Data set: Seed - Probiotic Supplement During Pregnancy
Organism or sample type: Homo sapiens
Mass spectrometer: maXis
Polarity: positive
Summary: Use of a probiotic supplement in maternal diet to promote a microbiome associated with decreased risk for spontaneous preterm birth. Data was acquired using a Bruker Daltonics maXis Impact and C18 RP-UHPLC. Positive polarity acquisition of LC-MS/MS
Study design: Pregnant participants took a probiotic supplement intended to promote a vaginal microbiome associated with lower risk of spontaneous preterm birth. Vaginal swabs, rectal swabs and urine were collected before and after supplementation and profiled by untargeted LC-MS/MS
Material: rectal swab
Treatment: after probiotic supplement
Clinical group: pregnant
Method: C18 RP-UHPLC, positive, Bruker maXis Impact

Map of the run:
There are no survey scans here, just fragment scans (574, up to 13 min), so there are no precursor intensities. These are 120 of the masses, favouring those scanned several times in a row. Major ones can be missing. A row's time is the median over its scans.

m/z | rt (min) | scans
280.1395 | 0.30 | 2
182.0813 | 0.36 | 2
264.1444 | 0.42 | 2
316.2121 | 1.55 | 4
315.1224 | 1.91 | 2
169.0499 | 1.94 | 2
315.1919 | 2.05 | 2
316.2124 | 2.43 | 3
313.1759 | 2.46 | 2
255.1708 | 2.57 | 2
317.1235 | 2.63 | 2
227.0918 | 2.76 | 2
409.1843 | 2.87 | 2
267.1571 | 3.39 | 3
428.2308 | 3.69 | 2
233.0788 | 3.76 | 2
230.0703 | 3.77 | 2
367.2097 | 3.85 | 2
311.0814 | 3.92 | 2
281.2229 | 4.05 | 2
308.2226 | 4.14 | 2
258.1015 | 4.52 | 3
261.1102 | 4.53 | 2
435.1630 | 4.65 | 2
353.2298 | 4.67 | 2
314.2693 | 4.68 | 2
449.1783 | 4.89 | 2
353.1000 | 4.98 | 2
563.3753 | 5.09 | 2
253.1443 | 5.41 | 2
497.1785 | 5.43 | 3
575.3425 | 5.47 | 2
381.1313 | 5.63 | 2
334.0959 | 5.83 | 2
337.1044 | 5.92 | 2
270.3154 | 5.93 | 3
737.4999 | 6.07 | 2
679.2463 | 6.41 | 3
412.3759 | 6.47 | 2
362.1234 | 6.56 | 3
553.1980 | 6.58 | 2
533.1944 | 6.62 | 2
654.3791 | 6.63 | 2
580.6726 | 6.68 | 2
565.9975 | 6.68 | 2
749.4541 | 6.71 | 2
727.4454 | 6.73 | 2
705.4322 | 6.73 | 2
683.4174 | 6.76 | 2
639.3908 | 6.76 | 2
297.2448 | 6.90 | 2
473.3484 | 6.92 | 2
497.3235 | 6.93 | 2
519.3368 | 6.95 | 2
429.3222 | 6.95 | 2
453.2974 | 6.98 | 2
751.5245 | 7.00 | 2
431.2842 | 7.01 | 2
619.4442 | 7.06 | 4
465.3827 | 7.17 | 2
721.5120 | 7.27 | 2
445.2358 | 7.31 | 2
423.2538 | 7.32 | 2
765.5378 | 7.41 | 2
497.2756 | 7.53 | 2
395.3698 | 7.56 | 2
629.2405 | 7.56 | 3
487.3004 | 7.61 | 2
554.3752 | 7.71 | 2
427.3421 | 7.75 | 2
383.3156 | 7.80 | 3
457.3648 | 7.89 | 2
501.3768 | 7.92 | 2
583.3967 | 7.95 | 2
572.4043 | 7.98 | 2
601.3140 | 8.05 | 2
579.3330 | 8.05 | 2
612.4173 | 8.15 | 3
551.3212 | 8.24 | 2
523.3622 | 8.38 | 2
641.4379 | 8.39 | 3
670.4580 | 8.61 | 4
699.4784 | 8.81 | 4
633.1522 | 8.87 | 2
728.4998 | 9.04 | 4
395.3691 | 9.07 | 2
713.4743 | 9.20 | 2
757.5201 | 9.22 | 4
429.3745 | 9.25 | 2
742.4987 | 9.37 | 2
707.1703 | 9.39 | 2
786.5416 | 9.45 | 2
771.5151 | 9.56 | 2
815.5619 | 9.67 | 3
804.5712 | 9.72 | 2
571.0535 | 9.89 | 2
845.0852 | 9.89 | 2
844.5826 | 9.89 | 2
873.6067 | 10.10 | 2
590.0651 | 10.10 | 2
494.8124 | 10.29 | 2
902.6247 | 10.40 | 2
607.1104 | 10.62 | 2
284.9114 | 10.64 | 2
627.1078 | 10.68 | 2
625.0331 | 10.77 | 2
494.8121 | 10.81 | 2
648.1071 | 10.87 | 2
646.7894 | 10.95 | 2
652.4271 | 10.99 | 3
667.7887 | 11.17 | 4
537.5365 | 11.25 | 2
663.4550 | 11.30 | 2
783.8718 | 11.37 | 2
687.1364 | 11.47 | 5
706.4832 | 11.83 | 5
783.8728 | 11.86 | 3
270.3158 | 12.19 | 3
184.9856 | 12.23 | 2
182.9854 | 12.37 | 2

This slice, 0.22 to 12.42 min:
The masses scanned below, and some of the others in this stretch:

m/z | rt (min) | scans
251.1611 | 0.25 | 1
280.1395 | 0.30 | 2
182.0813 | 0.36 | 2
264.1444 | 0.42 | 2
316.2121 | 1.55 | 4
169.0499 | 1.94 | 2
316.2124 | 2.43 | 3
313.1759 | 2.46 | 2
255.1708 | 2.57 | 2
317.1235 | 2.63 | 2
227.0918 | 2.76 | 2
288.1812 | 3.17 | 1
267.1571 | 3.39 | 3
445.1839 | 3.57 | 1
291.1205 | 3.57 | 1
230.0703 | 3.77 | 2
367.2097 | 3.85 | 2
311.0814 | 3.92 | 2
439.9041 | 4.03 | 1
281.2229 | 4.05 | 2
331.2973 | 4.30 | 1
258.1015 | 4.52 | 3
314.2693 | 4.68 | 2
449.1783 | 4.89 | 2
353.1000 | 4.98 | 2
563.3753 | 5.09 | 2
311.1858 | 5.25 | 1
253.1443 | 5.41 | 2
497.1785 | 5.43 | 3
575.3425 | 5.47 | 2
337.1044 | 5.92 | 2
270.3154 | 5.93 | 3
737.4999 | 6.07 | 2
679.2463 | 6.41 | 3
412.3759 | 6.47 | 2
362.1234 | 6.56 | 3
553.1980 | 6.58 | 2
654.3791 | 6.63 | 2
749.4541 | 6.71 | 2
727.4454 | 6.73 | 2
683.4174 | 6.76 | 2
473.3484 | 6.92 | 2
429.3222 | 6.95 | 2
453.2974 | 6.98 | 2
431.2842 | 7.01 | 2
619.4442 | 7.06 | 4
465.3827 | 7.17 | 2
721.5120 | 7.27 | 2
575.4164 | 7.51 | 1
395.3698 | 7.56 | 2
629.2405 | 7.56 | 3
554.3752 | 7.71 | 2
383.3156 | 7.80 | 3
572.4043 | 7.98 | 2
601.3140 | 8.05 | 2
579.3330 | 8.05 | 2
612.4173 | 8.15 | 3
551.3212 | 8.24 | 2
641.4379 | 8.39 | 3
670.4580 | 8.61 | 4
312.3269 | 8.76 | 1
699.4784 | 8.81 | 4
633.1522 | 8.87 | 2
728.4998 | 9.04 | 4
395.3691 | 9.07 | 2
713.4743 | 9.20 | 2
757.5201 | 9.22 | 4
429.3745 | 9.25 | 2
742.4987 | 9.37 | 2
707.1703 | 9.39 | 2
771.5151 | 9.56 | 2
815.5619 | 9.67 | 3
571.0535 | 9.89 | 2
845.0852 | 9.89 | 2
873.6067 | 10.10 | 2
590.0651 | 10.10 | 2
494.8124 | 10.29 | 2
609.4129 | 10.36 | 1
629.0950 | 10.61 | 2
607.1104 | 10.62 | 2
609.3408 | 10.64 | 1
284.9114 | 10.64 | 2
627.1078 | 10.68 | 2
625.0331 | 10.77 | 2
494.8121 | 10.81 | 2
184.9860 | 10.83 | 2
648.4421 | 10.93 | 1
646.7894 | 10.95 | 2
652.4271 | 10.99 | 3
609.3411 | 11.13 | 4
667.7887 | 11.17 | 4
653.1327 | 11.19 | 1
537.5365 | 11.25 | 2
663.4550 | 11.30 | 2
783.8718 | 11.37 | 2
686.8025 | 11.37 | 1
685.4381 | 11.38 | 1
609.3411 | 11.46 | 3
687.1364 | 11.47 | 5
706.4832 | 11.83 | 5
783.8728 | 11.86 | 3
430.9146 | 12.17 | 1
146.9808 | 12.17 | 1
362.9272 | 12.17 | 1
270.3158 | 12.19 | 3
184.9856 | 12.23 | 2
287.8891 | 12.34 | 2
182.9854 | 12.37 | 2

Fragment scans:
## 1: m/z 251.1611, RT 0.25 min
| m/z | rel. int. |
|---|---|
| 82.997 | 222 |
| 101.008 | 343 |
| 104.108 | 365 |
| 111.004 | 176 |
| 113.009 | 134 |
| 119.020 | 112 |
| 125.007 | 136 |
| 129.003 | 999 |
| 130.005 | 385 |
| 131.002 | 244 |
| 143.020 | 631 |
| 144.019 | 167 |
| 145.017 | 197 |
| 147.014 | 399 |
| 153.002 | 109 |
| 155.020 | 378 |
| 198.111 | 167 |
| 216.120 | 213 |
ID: The ion is C10H23N2O5+. A better scan would help confirm this. Some main peaks are unassigned, so the spectrum may be mixed.

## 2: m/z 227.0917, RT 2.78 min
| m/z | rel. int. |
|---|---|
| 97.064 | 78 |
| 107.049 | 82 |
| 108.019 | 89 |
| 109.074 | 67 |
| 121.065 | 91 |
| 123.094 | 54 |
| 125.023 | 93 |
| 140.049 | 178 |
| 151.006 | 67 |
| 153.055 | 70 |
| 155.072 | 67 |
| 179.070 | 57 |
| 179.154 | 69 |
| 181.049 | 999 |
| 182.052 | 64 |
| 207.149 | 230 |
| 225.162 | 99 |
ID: C11H15O5+; most likely C11H14O5 as [M+H]+. No structure assigned. Estimated probability 0.95.
Possible structures for C11H14O5 [M+H]+ (probability):
- CCOC(=O)c1cc(OC)c(OC)cc1O (in silico): 11%
- ethyl 4-hydroxy-3,5-dimethoxybenzoate, CCOC(=O)c1cc(OC)c(O)c(OC)c1: 8%
- none of these: 81%
Peak formulas, by exact mass:
- 181.049 = C9H9O4+ (C2H6O lost)
- 179.070 = C10H11O3+ (CH4O2 lost)
- 155.072 = C8H11O3+ (C3H4O2 lost)
- 153.055 = C8H9O3+ (C3H6O2 lost)
- 125.023 = C6H5O3+
- 121.065 = C8H9O+
- 107.049 = C7H7O+
- 97.064 = C6H9O+

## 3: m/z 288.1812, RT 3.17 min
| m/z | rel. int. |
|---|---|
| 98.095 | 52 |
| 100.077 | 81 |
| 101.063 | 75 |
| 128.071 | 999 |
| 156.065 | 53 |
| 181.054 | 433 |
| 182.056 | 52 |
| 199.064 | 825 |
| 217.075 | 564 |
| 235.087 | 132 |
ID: The ion is C14H26NO5+. A better scan would help confirm this. Some main peaks are unassigned, so the spectrum may be mixed.

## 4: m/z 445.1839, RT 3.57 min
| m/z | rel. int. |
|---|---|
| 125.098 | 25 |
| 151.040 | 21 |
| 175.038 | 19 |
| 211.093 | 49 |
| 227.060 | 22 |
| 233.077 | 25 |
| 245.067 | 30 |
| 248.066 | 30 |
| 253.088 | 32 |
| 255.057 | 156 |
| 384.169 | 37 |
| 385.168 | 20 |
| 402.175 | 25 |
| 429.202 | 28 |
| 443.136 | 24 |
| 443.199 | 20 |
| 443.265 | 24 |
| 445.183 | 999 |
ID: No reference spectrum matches. Formula: undetermined. Losses from the precursor: HNCO to 402.175. Low-mass fragments fit 125.098 C8H13O+.

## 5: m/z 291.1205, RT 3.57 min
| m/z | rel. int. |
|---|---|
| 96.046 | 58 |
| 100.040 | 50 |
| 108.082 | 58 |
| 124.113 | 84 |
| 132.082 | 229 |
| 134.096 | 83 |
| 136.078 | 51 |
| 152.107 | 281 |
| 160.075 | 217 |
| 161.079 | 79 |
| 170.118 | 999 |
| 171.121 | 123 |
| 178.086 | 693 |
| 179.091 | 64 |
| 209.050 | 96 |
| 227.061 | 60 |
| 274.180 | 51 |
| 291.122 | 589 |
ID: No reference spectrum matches. Formula candidates: C12H23N2O2S2+ 0.16. Low-mass fragments fit 124.113 C8H14N+, 108.082 C7H10N+, 100.040 C4H6NO2+, 96.046 C5H6NO+.

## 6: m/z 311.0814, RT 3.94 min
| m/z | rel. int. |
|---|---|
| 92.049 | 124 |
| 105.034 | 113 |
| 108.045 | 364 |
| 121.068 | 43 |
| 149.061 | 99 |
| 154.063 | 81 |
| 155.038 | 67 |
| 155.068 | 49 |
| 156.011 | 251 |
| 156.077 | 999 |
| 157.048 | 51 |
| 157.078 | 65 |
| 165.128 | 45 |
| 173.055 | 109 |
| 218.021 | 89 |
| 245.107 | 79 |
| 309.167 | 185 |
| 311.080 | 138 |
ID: Formula C12H14N4O4S, ion [M+H]+. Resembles Sulfadimethoxine (c1(N)ccc(S(=O)(=O)Nc2cc(OC)nc(OC)n2)cc1) but not peak for peak; possibly an isomer. Ambiguous: Sulfadoxine (COc1ncnc(NS(=O)(=O)c2ccc(N)cc2)c1OC) fits too.
Peak formulas, by exact mass:
- 311.080 = C12H15N4O4S+ precursor
- 173.055 = C6H9N2O4+
- 156.077 = C6H10N3O2+
- 156.011 = C6H6NO2S+
- 108.045 = C6H6NO+
- 92.049 = C6H6N+

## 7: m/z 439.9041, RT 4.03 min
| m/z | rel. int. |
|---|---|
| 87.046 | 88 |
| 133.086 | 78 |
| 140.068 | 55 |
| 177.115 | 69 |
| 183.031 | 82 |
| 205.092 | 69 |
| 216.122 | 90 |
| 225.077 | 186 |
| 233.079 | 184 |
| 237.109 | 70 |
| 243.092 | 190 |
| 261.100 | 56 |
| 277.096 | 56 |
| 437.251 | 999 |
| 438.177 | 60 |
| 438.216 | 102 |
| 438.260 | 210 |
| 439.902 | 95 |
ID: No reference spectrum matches. Formula: undetermined. Low-mass fragments fit 87.046 C4H7O2+.

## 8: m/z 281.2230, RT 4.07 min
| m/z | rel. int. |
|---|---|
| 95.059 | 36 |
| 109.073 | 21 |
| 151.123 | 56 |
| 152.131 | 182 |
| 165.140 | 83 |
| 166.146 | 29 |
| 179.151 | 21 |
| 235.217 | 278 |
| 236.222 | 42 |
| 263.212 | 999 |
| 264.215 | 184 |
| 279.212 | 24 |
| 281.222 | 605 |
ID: C16H29N2O2+; most likely C16H28N2O2 as [M+H]+. No structure assigned. Estimated probability 0.98.
Peak formulas, by exact mass:
- 281.222 = C16H29N2O2+ precursor
- 263.212 = C16H27N2O+ (H2O lost)
- 235.217 = C15H27N2+ (CH2O2 lost)
- 165.140 = C10H17N2+
- 151.123 = C9H15N2+

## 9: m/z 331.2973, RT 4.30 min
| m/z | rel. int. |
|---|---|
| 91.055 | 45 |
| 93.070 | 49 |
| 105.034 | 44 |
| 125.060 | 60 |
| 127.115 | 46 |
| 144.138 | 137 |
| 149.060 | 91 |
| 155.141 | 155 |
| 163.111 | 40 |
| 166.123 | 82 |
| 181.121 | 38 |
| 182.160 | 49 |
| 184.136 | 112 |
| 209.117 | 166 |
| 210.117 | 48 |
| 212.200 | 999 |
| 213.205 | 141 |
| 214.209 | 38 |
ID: Tentative composition C18H39N2O3+. A better scan would help confirm this. Estimated probability 0.80.
Possible structures for C18H39N2O3 [M]+ (probability):
- CCCCCCCCCC(=O)NCCC[N+](C)(C)CC(O)CO: 36%
- none of these: 64%
Peak formulas, by exact mass:
- 212.200 = C13H26NO+
- 166.123 = C10H16NO+
- 163.111 = C11H15O+
- 144.138 = C8H18NO+
- 125.060 = C7H9O2+
- 105.034 = C7H5O+
- 93.070 = C7H9+
- 91.055 = C7H7+

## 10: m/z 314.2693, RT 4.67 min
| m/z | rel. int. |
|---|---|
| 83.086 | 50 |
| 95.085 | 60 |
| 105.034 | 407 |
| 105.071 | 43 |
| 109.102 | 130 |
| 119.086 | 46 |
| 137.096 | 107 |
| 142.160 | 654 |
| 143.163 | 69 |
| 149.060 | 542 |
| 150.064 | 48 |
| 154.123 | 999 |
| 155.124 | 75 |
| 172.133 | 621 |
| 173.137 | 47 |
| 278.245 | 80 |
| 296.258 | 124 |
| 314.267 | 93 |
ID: The ion is C18H36NO3+. Estimated probability 0.99.
Peak formulas, by exact mass:
- 314.267 = C18H36NO3+ precursor
- 296.258 = C18H34NO2+ (H2O lost)
- 278.245 = C18H32NO+ (2 H2O lost)
- 172.133 = C9H18NO2+
- 154.123 = C9H16NO+
- 142.160 = C9H20N+
- 137.096 = C9H13O+
- 119.086 = C9H11+
- 109.102 = C8H13+
- 105.071 = C8H9+
- 105.034 = C7H5O+
- 95.085 = C7H11+
- 83.086 = C6H11+

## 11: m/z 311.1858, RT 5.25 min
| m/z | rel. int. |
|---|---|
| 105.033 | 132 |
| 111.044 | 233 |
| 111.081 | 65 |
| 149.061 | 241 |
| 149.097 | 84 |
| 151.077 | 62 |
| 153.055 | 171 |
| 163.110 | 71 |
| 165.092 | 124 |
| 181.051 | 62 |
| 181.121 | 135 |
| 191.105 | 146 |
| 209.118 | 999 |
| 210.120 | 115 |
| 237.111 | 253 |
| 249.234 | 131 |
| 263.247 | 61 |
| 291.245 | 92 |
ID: C17H27O5+; most likely C17H26O5 as [M+H]+. No structure assigned. Estimated probability 0.85.
Peak formulas, by exact mass:
- 237.111 = C13H17O4+ (C4H10O lost)
- 209.118 = C12H17O3+
- 191.105 = C12H15O2+
- 181.121 = C11H17O2+
- 181.051 = C9H9O4+
- 165.092 = C10H13O2+
- 163.110 = C11H15O+
- 153.055 = C8H9O3+
- 151.077 = C9H11O2+
- 149.097 = C10H13O+
- 149.061 = C9H9O2+
- 111.081 = C7H11O+
- 111.044 = C6H7O2+
- 105.033 = C7H5O+

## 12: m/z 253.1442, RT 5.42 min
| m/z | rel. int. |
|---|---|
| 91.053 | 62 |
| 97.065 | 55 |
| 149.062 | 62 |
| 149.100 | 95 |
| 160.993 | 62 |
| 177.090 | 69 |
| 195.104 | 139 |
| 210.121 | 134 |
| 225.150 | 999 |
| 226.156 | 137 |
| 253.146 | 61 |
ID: C14H21O4+; most likely C14H20O4 as [M+H]+. No structure assigned. Estimated probability 0.94.
Peak formulas, by exact mass:
- 253.146 = C14H21O4+ precursor
- 225.150 = C13H21O3+ (CO lost)
- 195.104 = C11H15O3+ (C3H6O lost)
- 177.090 = C11H13O2+ (C3H8O2 lost)
- 149.062 = C9H9O2+
- 97.065 = C6H9O+
- 91.053 = C7H7+

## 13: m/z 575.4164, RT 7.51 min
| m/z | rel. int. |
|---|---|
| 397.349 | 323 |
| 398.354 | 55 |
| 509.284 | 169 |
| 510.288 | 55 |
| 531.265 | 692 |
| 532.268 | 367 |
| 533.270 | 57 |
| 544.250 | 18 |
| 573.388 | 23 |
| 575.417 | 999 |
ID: The ion is C29H60NaO9+. Another ion of the same compound would help confirm this.

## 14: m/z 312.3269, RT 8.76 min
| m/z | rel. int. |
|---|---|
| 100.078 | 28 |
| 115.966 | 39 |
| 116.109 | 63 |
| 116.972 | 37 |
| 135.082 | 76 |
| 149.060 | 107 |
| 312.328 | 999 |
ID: Tentative composition C20H42NO+. A better scan would help confirm this.

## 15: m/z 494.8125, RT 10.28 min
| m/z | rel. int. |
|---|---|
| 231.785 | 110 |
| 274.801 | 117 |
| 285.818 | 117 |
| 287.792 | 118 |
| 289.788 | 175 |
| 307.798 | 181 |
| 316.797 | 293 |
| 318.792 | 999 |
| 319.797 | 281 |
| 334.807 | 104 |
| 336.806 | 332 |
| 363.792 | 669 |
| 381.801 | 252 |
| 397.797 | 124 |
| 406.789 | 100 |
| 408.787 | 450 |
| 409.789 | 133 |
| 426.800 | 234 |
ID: Likely inorganic or metal-containing ion. Estimated probability 0.80.

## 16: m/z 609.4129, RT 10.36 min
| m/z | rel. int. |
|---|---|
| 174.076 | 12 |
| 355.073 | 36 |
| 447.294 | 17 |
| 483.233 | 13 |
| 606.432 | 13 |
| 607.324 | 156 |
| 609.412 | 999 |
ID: Likely siloxane background ion. A better scan would help confirm this. Estimated probability 0.93.

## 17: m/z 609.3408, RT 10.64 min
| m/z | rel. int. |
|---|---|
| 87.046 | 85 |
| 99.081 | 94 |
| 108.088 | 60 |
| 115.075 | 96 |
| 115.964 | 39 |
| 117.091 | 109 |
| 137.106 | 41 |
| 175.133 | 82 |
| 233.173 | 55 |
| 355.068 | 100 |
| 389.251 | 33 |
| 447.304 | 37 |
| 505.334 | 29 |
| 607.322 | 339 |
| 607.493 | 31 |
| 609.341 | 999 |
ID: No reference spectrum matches. Formula candidates: C31H49N2O10+ 0.08. Low-mass fragments fit 87.046 C4H7O2+.

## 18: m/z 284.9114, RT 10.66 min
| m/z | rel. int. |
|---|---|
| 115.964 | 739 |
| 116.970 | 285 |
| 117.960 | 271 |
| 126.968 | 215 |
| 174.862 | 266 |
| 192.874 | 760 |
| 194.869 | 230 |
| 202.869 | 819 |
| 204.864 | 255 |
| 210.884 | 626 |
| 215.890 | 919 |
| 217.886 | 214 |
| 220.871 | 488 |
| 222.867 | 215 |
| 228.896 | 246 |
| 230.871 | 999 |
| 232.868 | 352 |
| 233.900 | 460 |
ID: Likely inorganic or metal-containing ion. Estimated probability 0.80.

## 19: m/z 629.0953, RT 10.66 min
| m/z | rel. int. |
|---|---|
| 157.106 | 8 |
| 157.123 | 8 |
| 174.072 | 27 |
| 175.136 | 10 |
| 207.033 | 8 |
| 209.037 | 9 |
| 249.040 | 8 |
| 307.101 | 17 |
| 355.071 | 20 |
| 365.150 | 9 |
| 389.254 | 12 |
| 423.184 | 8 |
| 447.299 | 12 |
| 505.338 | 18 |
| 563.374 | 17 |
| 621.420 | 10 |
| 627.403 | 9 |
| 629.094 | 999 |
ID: Likely siloxane background ion. A better scan would help confirm this. Estimated probability 0.93.

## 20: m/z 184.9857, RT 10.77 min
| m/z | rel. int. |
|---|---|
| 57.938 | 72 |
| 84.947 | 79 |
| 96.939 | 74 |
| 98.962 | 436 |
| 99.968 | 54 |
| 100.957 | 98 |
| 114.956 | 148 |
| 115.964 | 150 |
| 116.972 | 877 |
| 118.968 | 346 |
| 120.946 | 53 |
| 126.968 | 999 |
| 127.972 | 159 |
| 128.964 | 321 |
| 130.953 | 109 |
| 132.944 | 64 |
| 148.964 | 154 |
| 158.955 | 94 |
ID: Likely inorganic or metal-containing ion. Estimated probability 0.80.

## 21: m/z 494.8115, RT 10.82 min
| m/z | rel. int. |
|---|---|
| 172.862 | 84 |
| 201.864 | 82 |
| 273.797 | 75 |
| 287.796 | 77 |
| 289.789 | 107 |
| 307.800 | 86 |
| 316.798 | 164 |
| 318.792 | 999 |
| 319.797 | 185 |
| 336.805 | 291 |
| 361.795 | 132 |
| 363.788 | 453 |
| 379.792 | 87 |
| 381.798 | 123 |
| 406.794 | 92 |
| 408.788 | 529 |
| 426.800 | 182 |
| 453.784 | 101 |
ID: Likely inorganic or metal-containing ion. Estimated probability 0.80.

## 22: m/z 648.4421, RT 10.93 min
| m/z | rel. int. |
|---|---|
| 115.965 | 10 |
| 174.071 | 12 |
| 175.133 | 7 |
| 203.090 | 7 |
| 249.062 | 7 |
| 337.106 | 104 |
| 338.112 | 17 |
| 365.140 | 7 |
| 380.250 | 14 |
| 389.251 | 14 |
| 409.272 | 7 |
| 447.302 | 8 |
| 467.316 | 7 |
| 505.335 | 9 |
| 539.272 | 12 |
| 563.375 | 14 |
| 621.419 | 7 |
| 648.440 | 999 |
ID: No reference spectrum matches. Formula: undetermined.

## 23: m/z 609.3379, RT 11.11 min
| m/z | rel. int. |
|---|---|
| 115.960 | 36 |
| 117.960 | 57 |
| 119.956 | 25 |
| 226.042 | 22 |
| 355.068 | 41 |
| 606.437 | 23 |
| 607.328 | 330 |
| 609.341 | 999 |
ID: Tentative composition C34H50NaO8+. A better scan would help confirm this.

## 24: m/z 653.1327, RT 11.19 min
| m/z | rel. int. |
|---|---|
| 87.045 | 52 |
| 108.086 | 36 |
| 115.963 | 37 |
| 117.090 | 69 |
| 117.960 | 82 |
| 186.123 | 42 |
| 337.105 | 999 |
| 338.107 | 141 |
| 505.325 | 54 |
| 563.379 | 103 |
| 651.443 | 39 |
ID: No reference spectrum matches. Formula: undetermined. Low-mass fragments fit 87.045 C4H7O2+.

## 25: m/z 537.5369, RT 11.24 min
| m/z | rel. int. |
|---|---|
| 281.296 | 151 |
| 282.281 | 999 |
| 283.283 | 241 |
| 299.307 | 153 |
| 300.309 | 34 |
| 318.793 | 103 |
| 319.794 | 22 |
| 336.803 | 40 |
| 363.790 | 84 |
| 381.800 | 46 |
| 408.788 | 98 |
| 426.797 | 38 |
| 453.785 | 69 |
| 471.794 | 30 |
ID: Tentatively N-[2-(hexadecanoylamino)ethyl]hexadecanamide, CCCCCCCCCCCCCCCC(=O)NCCNC(=O)CCCCCCCCCCCCCCC or a related isomer (C34H68N2O2, [M+H]+). Estimated probability 0.66.
Peak formulas, by exact mass:
- 299.307 = C18H39N2O+
- 282.281 = C18H36NO+
- 281.296 = C18H37N2+

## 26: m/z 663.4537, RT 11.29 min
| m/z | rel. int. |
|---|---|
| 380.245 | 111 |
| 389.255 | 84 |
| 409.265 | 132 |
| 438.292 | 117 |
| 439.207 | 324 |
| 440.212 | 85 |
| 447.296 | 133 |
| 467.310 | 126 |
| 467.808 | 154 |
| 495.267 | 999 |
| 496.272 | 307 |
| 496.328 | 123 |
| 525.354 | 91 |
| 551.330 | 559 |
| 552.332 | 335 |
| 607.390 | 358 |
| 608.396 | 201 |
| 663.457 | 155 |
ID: Formula C42H63O4P, ion [M+H]+. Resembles Tris(2,4-di-tert-butylphenyl)phosphate (CC(C)(C)c1ccc(OP(=O)(Oc2ccc(C(C)(C)C)cc2C(C)(C)C)Oc2ccc(C(C)(C)C)cc2C(C)(C)C)c(C(C)(C)C)c1) but not peak for peak; possibly an isomer.
Peak formulas, by exact mass:
- 663.457 = C42H64O4P+ precursor
- 607.390 = C38H56O4P+ (C4H8 lost)
- 551.330 = C34H48O4P+
- 495.267 = C30H40O4P+
- 439.207 = C26H32O4P+

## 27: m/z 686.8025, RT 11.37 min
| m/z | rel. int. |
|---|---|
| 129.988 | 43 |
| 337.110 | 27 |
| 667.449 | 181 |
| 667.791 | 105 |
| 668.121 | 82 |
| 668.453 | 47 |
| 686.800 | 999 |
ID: Likely inorganic or metal-containing ion. A better scan would help confirm this. Estimated probability 0.67.

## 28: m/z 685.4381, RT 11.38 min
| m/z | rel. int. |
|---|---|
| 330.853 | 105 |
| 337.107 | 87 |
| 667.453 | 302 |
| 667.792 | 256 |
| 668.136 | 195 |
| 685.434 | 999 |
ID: Appears at about the same time as scan 26, and the two masses fit one molecule, C42H63O4P, as [M+H]+ there and [M+Na]+ here. The ion is then C42H63NaO4P+.

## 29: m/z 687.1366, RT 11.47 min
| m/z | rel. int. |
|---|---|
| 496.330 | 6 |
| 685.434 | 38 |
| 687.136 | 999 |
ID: Likely inorganic or metal-containing ion. A better scan would help confirm this. Estimated probability 0.75.

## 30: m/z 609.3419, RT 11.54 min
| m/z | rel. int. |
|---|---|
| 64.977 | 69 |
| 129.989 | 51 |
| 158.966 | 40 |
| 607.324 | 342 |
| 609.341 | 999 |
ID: Tentative composition C34H50NaO8+. A better scan would help confirm this.

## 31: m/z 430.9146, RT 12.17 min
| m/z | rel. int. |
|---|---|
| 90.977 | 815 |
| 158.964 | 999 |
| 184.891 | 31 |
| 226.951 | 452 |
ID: Likely salt cluster ion. Estimated probability 0.80.

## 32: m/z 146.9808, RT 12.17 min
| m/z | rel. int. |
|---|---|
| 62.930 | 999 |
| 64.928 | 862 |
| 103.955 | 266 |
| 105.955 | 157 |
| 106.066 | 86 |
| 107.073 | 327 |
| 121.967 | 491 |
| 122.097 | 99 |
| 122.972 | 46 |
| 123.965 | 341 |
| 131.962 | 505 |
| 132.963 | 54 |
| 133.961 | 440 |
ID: Likely inorganic or metal-containing ion. Estimated probability 0.80.

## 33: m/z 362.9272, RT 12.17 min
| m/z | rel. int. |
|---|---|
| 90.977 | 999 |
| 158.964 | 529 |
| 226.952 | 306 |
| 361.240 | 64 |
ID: Likely salt cluster ion. Estimated probability 0.97.

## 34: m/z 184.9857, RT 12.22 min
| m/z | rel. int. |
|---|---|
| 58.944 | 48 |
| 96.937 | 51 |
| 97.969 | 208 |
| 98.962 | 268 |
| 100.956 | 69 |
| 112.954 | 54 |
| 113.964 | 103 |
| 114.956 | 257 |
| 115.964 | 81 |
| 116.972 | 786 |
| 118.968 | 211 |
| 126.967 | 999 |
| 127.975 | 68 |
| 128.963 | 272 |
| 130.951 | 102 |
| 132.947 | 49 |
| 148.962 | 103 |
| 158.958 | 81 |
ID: Likely inorganic or metal-containing ion. Estimated probability 0.80.

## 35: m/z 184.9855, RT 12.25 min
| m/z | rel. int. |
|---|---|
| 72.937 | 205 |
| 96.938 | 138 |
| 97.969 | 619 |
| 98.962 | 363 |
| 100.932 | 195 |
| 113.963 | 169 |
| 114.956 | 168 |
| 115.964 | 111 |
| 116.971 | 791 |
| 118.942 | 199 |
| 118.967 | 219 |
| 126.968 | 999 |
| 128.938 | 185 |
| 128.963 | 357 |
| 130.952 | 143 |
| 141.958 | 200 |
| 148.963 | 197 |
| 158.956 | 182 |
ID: Likely inorganic or metal-containing ion. A better scan would help confirm this. Estimated probability 0.78.

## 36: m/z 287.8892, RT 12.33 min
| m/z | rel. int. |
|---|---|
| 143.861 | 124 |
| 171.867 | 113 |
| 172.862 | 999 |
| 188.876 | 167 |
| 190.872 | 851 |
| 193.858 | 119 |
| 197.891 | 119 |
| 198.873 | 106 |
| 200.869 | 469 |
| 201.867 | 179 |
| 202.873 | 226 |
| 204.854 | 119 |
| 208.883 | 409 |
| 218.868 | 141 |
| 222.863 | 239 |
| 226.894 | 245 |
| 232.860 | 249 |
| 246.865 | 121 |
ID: Likely inorganic or metal-containing ion. Estimated probability 0.80.

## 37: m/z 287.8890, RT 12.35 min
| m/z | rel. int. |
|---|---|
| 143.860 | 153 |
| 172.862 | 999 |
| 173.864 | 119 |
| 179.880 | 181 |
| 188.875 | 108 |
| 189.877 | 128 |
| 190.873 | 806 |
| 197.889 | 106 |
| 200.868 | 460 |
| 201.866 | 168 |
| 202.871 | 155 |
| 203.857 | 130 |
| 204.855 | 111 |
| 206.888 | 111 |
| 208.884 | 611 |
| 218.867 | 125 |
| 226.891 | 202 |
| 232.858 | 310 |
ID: Likely inorganic or metal-containing ion. Estimated probability 0.80.

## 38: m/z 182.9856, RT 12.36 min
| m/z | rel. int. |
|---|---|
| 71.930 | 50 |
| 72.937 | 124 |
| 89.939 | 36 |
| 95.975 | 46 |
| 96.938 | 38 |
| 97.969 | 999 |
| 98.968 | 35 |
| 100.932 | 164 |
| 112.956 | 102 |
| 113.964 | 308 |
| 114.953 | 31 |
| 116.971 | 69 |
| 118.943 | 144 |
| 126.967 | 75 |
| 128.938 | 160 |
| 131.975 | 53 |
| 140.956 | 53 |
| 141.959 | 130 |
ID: Likely inorganic or metal-containing ion. Estimated probability 0.80.

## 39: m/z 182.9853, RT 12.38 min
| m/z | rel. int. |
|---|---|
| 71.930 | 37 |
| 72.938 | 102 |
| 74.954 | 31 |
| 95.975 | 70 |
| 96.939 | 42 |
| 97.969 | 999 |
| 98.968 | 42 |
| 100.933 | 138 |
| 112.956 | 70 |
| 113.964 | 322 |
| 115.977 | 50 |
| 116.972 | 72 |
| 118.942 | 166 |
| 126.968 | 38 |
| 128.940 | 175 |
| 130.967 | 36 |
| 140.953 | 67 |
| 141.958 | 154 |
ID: Likely inorganic or metal-containing ion. Estimated probability 0.80.

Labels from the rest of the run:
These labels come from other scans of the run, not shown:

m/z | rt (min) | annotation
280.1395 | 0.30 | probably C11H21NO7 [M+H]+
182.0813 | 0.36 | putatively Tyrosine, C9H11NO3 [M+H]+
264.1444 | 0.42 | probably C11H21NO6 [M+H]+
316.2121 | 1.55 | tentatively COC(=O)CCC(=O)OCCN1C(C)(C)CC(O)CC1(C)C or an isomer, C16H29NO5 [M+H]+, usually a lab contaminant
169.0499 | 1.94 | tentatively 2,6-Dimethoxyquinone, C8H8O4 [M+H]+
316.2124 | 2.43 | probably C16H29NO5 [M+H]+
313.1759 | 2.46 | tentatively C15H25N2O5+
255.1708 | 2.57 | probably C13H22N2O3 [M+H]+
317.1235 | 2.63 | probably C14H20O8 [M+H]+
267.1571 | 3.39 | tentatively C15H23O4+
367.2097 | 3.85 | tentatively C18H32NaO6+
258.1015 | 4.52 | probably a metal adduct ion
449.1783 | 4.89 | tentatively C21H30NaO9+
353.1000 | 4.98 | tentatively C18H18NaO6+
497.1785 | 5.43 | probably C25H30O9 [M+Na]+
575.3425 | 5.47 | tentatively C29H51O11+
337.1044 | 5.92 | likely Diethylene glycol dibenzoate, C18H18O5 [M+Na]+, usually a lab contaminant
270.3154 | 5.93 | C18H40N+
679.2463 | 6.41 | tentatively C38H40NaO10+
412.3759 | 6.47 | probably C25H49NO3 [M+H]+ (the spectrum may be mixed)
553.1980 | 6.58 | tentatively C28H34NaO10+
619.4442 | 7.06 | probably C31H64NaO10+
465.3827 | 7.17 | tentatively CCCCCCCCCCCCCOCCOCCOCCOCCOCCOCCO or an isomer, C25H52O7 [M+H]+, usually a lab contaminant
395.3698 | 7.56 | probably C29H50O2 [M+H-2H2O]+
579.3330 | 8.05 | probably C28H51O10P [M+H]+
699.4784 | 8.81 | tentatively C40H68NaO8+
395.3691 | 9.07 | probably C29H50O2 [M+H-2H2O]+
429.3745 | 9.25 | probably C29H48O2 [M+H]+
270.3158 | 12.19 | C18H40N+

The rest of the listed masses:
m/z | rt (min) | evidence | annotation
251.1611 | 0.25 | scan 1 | probably C10H23N2O5+ (the spectrum may be mixed)
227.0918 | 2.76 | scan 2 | probably C11H14O5 [M+H]+
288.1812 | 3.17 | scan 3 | probably C14H26NO5+ (the spectrum may be mixed)
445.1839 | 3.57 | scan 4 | not assigned
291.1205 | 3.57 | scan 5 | not assigned
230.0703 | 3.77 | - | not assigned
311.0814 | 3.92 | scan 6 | tentatively Sulfadimethoxine or an isomer, C12H14N4O4S [M+H]+, often an added standard
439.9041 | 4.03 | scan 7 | not assigned
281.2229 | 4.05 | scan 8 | probably C16H28N2O2 [M+H]+
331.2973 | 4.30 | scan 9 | tentatively C18H39N2O3+
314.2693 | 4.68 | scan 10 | C18H36NO3+
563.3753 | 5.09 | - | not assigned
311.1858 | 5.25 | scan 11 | probably C17H26O5 [M+H]+
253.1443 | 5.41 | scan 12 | probably C14H20O4 [M+H]+
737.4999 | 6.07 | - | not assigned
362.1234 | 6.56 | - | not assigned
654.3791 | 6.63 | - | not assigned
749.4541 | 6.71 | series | likely an ethoxylated polymer, one of a series with steps of C2H4O
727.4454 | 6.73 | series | likely an ethoxylated polymer, one of a series with steps of C2H4O
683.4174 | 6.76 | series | likely an ethoxylated polymer, one of a series with steps of C2H4O
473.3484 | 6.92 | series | likely an ethoxylated polymer, one of a series with steps of C2H4O
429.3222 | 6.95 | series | likely an ethoxylated polymer, one of a series with steps of C2H4O
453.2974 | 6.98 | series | likely an ethoxylated polymer, one of a series with steps of C2H4O
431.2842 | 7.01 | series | likely an ethoxylated polymer, one of a series with steps of C2H4O
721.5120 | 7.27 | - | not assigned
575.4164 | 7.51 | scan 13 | probably C29H60NaO9+
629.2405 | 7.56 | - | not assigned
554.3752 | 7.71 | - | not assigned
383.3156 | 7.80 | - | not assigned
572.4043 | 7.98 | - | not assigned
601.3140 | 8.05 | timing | probably [M+Na]+ of the molecule that gives 579.3330 (C28H51O10P)
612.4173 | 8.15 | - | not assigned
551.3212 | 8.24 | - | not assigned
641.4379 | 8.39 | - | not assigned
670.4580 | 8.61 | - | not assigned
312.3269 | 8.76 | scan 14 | tentatively C20H42NO+
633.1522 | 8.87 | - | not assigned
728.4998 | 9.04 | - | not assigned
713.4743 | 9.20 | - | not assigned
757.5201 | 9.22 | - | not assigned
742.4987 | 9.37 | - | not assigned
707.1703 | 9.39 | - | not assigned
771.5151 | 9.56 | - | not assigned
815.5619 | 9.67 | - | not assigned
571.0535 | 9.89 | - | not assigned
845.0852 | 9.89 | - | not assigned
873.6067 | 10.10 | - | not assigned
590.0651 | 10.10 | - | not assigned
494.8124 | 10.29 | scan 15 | probably an inorganic or metal-containing ion
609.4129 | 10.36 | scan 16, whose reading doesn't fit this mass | not assigned
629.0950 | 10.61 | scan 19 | probably a siloxane background ion
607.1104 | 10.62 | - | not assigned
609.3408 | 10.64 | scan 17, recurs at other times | not assigned (perhaps background, or a peak's tail)
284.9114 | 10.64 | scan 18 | probably an inorganic or metal-containing ion
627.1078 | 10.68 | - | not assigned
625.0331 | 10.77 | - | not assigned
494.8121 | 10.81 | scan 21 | probably an inorganic or metal-containing ion
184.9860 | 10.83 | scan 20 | probably an inorganic or metal-containing ion
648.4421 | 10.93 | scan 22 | not assigned
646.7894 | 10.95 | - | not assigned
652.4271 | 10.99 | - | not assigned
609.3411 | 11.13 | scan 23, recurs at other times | tentatively C34H50NaO8+ (perhaps background, or a peak's tail)
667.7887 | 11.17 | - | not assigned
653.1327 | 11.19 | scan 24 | not assigned
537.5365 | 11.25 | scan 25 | tentatively N-[2-(hexadecanoylamino)ethyl]hexadecanamide or an isomer, C34H68N2O2 [M+H]+, usually a lab contaminant
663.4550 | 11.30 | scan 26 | tentatively Tris(2,4-di-tert-butylphenyl)phosphate or an isomer, C42H63O4P [M+H]+, usually a lab contaminant
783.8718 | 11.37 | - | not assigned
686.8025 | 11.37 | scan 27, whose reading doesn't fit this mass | not assigned
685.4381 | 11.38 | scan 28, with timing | probably [M+Na]+ of the molecule that gives 663.4550 (tentatively Tris(2,4-di-tert-butylphenyl)phosphate or an isomer), usually a lab contaminant
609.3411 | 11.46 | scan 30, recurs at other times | tentatively C34H50NaO8+ (perhaps background, or a peak's tail)
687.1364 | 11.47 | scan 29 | probably an inorganic or metal-containing ion
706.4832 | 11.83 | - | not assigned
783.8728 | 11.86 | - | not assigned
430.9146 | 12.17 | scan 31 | probably a salt cluster ion
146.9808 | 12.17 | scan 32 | probably an inorganic or metal-containing ion
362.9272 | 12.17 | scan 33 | probably a salt cluster ion
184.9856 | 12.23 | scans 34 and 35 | probably an inorganic or metal-containing ion
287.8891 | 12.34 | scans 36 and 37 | probably an inorganic or metal-containing ion
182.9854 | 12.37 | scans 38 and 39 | probably an inorganic or metal-containing ion

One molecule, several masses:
- At 8.05 min, 2 masses probably come from one molecule, C28H51O10P: 579.3330 [M+H]+ and 601.3140 [M+Na]+.
- At 11.30 min, 2 masses probably come from one molecule, tentatively Tris(2,4-di-tert-butylphenyl)phosphate or an isomer (C42H63O4P), usually a lab contaminant: 663.4550 [M+H]+ and 685.4381 [M+Na]+.